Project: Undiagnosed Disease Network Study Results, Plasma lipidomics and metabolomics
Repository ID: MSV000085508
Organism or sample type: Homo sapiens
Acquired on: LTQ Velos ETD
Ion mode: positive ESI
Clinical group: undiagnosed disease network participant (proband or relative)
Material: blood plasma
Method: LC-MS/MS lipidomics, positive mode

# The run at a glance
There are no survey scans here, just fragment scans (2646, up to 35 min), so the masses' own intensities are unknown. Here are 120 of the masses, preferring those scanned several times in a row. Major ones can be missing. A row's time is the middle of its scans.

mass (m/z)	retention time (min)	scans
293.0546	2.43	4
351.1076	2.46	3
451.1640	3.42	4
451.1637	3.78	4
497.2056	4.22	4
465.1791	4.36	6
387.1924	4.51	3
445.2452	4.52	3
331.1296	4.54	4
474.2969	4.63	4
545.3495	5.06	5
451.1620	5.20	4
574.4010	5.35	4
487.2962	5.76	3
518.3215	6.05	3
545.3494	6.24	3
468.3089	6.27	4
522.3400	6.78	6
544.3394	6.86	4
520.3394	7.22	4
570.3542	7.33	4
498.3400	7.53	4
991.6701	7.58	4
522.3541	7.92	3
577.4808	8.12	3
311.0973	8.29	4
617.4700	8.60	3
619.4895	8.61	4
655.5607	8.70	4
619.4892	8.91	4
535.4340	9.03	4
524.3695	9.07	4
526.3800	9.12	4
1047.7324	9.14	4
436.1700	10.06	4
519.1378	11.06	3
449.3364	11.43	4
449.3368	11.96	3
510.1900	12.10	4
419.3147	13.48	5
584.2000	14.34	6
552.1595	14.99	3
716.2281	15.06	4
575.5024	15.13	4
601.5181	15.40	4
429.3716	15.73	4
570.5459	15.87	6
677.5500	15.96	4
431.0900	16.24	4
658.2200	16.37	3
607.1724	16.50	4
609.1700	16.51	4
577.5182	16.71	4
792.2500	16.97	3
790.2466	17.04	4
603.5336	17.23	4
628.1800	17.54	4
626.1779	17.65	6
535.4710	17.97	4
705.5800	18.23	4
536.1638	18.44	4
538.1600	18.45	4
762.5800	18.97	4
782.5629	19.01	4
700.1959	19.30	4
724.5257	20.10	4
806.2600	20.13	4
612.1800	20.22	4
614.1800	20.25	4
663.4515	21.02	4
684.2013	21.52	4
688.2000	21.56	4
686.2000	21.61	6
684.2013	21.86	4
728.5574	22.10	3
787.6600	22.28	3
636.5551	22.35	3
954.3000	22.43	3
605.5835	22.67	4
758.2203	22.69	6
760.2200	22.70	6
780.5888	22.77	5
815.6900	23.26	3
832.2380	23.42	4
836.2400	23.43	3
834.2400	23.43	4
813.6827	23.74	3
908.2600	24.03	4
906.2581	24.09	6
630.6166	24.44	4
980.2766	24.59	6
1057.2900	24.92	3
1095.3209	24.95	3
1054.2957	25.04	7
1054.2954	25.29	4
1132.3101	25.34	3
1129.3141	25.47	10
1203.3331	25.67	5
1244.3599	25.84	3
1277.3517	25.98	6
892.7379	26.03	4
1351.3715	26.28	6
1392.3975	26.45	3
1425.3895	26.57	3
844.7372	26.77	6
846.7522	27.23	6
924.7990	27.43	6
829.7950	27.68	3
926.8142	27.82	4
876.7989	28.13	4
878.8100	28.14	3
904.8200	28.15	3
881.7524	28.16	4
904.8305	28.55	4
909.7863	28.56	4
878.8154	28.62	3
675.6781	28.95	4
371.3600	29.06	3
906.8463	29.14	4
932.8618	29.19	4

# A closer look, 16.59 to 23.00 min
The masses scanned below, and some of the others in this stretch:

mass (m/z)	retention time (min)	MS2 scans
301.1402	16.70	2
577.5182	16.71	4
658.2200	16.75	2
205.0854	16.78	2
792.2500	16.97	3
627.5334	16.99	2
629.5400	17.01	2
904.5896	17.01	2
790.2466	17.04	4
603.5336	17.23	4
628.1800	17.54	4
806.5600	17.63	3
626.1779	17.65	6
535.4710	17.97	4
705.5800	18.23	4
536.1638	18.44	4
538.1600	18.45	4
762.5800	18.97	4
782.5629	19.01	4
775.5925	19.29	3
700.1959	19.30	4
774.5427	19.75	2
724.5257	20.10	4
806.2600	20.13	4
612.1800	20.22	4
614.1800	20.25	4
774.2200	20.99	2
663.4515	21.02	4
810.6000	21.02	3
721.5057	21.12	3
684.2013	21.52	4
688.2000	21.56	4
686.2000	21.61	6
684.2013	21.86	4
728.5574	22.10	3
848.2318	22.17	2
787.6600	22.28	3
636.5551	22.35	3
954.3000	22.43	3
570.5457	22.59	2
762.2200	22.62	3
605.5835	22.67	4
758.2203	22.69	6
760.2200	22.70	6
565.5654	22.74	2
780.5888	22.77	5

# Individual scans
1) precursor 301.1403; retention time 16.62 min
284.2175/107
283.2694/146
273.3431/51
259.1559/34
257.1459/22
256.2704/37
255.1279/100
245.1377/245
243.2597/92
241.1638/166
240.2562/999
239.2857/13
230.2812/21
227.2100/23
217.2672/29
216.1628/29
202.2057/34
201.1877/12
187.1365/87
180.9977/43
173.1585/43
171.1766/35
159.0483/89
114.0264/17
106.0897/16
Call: The ion is C16H22NaO4+. Another ion of the same compound would help confirm this.

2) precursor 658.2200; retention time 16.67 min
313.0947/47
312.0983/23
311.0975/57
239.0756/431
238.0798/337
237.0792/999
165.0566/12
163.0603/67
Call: Low-mass fragments fit 163.0603 C6H11O5+. Candidate ion formulas, none certain: C29H37N3NaO13+ 0.39. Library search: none.

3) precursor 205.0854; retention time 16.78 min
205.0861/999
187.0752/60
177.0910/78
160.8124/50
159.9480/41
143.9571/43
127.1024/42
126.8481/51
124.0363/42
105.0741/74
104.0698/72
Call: Tentative composition C12H13O3+.

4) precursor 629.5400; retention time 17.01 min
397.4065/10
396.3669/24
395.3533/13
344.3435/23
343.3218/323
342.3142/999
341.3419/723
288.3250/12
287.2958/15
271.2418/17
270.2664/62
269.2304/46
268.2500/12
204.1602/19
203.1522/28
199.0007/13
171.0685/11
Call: Tentative composition C41H71O4+. What was isolated is the M+2 isotope of that ion.

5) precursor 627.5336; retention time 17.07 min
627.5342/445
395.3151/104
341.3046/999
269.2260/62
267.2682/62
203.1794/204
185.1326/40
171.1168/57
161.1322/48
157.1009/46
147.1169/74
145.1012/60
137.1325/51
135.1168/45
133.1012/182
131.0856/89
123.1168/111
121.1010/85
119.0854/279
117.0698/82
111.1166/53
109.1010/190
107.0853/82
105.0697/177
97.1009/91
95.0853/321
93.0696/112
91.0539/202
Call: Tentative composition C41H71O4+.
Fragment ions:
m/z 627.5342 C41H71O4+ (precursor)
m/z 395.3151 C24H43O4+
m/z 341.3046 C21H41O3+
m/z 269.2260 C20H29+
m/z 267.2682 C18H35O+
m/z 203.1794 C15H23+
m/z 185.1326 C14H17+
m/z 171.1168 C13H15+
m/z 161.1322 C12H17+
m/z 157.1009 C12H13+
m/z 147.1169 C11H15+
m/z 145.1012 C11H13+
m/z 137.1325 C10H17+
m/z 135.1168 C10H15+
m/z 133.1012 C10H13+
m/z 131.0856 C10H11+
m/z 123.1168 C9H15+
m/z 121.1010 C9H13+
m/z 119.0854 C9H11+
m/z 117.0698 C9H9+
m/z 111.1166 C8H15+
m/z 109.1010 C8H13+
m/z 107.0853 C8H11+
m/z 105.0697 C8H9+
m/z 97.1009 C7H13+
m/z 95.0853 C7H11+
m/z 93.0696 C7H9+
m/z 91.0539 C7H7+

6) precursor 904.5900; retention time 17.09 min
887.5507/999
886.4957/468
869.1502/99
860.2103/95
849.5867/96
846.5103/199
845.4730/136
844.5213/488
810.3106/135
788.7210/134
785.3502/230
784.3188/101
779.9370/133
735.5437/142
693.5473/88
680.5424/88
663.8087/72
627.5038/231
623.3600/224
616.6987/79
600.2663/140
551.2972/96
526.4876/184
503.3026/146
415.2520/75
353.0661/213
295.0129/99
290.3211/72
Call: Tentative composition C47H87NO13P+. A better scan would help confirm this.

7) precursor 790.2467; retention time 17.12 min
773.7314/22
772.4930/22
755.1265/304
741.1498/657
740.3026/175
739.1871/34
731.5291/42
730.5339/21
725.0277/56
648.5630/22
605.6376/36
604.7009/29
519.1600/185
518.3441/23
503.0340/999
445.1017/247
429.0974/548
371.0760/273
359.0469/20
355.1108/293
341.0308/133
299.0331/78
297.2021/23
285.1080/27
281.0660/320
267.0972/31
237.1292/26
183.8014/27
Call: Reads as siloxane background ion. A better scan would help confirm this.

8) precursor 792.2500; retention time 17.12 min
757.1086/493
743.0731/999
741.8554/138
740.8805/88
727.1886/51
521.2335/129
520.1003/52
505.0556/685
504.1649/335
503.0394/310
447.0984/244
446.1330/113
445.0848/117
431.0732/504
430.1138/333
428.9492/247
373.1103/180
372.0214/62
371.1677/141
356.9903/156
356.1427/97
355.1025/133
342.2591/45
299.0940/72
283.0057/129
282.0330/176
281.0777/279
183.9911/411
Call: Reads as siloxane background ion. A better scan would help confirm this.

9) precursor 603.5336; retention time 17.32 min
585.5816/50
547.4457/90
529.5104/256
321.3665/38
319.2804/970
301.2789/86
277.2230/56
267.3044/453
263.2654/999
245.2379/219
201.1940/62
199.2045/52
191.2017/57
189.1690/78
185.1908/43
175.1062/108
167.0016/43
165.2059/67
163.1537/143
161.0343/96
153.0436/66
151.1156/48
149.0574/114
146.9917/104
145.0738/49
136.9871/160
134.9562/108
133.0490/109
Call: Tentative composition C39H71O4+. Some main peaks are unassigned, so the spectrum may be mixed.

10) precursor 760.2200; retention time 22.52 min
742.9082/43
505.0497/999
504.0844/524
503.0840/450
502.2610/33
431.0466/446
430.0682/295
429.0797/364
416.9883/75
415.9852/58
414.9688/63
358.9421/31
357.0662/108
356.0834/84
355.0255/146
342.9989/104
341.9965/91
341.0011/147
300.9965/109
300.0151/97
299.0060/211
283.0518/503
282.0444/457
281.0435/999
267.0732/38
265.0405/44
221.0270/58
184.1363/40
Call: Reads as siloxane background ion. A better scan would help confirm this.

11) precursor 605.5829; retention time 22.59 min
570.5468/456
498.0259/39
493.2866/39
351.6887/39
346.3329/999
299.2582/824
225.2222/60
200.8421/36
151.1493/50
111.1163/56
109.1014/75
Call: Reads as inorganic or metal-containing ion. A better scan would help confirm this.

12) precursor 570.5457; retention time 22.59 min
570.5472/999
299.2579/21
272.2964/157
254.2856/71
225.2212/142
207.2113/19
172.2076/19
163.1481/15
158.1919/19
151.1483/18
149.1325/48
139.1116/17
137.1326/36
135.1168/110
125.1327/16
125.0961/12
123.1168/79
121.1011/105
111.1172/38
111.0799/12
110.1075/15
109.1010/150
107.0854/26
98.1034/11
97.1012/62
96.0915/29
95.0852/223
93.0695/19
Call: Low-mass fragments fit 163.1481 C12H19+, 151.1483 C11H19+, 149.1325 C11H17+, 139.1116 C9H15O+, 137.1326 C10H17+, 135.1168 C10H15+, 125.1327 C9H17+, 125.0961 C8H13O+, 123.1168 C9H15+, 121.1011 C9H13+, 111.1172 C8H15+, 109.1010 C8H13+, 107.0854 C8H11+, 97.1012 C7H13+, 95.0852 C7H11+, 93.0695 C7H9+. No confident formula. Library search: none.

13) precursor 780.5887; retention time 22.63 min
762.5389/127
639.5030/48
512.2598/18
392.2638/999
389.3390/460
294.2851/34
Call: Tentative composition C45H83NO7P+.

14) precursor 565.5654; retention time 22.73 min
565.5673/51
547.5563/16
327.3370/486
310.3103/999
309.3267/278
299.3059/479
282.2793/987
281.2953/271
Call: Likely N-[2-(hexadecanoylamino)ethyl]octadecanamide, CCCCCCCCCCCCCCCCCC(=O)NCCNC(=O)CCCCCCCCCCCCCCC or a close isomer (C36H72N2O2, [M+H]+). Likely class: Fatty Acyls.
Fragment ions:
m/z 565.5673 C36H73N2O2+ (precursor)
m/z 327.3370 C20H43N2O+
m/z 310.3103 C20H40NO+
m/z 309.3267 C20H41N2+
m/z 299.3059 C18H39N2O+
m/z 282.2793 C18H36NO+
m/z 281.2953 C18H37N2+

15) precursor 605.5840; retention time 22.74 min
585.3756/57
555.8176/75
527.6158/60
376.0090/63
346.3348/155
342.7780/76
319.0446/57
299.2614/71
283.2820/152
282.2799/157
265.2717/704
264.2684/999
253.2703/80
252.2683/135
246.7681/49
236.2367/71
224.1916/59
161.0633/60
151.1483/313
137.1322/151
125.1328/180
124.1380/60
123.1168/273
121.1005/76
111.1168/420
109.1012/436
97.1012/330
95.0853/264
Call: Low-mass fragments fit 151.1483 C11H19+, 137.1322 C10H17+, 125.1328 C9H17+, 123.1168 C9H15+, 121.1005 C9H13+, 111.1168 C8H15+, 109.1012 C8H13+, 97.1012 C7H13+, 95.0853 C7H11+. No confident formula. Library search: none.

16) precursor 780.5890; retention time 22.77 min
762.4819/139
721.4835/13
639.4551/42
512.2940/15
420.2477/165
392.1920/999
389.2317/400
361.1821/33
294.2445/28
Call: Tentative composition C45H83NO7P+. A better scan would help confirm this.

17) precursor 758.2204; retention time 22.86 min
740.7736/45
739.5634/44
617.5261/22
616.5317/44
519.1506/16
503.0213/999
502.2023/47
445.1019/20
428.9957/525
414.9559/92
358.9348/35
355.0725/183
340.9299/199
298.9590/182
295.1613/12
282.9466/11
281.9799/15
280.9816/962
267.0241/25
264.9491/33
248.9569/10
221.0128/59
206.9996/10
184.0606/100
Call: Reads as siloxane background ion. A better scan would help confirm this.

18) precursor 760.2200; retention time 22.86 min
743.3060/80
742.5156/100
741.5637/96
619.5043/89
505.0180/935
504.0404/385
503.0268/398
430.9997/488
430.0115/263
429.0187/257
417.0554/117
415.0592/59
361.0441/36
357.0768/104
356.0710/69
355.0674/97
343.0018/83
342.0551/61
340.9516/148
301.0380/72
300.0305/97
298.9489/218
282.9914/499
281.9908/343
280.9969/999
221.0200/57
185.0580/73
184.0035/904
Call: Reads as siloxane background ion. A better scan would help confirm this.

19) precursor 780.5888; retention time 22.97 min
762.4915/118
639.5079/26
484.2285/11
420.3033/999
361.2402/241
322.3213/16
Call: A weak lead: PE 40:3, C45H84NO8P, [M+H-H2O]+.
Fragment ions:
m/z 361.2402 C25H31NO+•

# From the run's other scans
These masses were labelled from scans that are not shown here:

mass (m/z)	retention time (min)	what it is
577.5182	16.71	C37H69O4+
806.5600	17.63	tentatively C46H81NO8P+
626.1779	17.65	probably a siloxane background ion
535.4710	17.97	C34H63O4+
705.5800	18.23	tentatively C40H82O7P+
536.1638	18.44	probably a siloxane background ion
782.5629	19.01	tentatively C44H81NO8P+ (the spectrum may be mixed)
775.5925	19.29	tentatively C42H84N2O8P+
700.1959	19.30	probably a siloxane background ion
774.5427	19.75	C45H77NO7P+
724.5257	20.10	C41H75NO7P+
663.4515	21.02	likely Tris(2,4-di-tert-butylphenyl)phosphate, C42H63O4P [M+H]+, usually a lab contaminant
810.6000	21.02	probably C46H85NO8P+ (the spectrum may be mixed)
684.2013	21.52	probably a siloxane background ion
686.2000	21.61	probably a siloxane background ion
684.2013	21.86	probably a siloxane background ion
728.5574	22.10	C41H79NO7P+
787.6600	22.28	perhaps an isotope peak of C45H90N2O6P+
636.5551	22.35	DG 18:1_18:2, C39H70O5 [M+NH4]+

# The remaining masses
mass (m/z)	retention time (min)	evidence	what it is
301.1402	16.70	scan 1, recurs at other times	probably C16H22NaO4+ (perhaps background, or a peak's tail)
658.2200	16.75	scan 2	no label
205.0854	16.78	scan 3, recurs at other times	tentatively C12H13O3+ (perhaps background, or a peak's tail)
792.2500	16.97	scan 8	probably a siloxane background ion
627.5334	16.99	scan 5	tentatively C41H71O4+
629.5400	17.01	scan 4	perhaps an isotope peak of C41H71O4+
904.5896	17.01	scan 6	tentatively C47H87NO13P+
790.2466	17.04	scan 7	probably a siloxane background ion
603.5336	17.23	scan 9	tentatively C39H71O4+ (the spectrum may be mixed)
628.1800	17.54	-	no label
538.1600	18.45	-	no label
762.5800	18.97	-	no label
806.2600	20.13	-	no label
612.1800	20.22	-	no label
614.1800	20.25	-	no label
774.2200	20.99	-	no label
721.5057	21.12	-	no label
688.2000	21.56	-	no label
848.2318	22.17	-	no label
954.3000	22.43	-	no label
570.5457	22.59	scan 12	no label
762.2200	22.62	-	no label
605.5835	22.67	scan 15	no label
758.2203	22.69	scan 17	probably a siloxane background ion
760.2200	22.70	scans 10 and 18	probably a siloxane background ion
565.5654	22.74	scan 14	likely N-[2-(hexadecanoylamino)ethyl]octadecanamide or an isomer, C36H72N2O2 [M+H]+, usually a lab contaminant
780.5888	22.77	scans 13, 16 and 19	tentatively PE 40:3, C45H84NO8P [M+H-H2O]+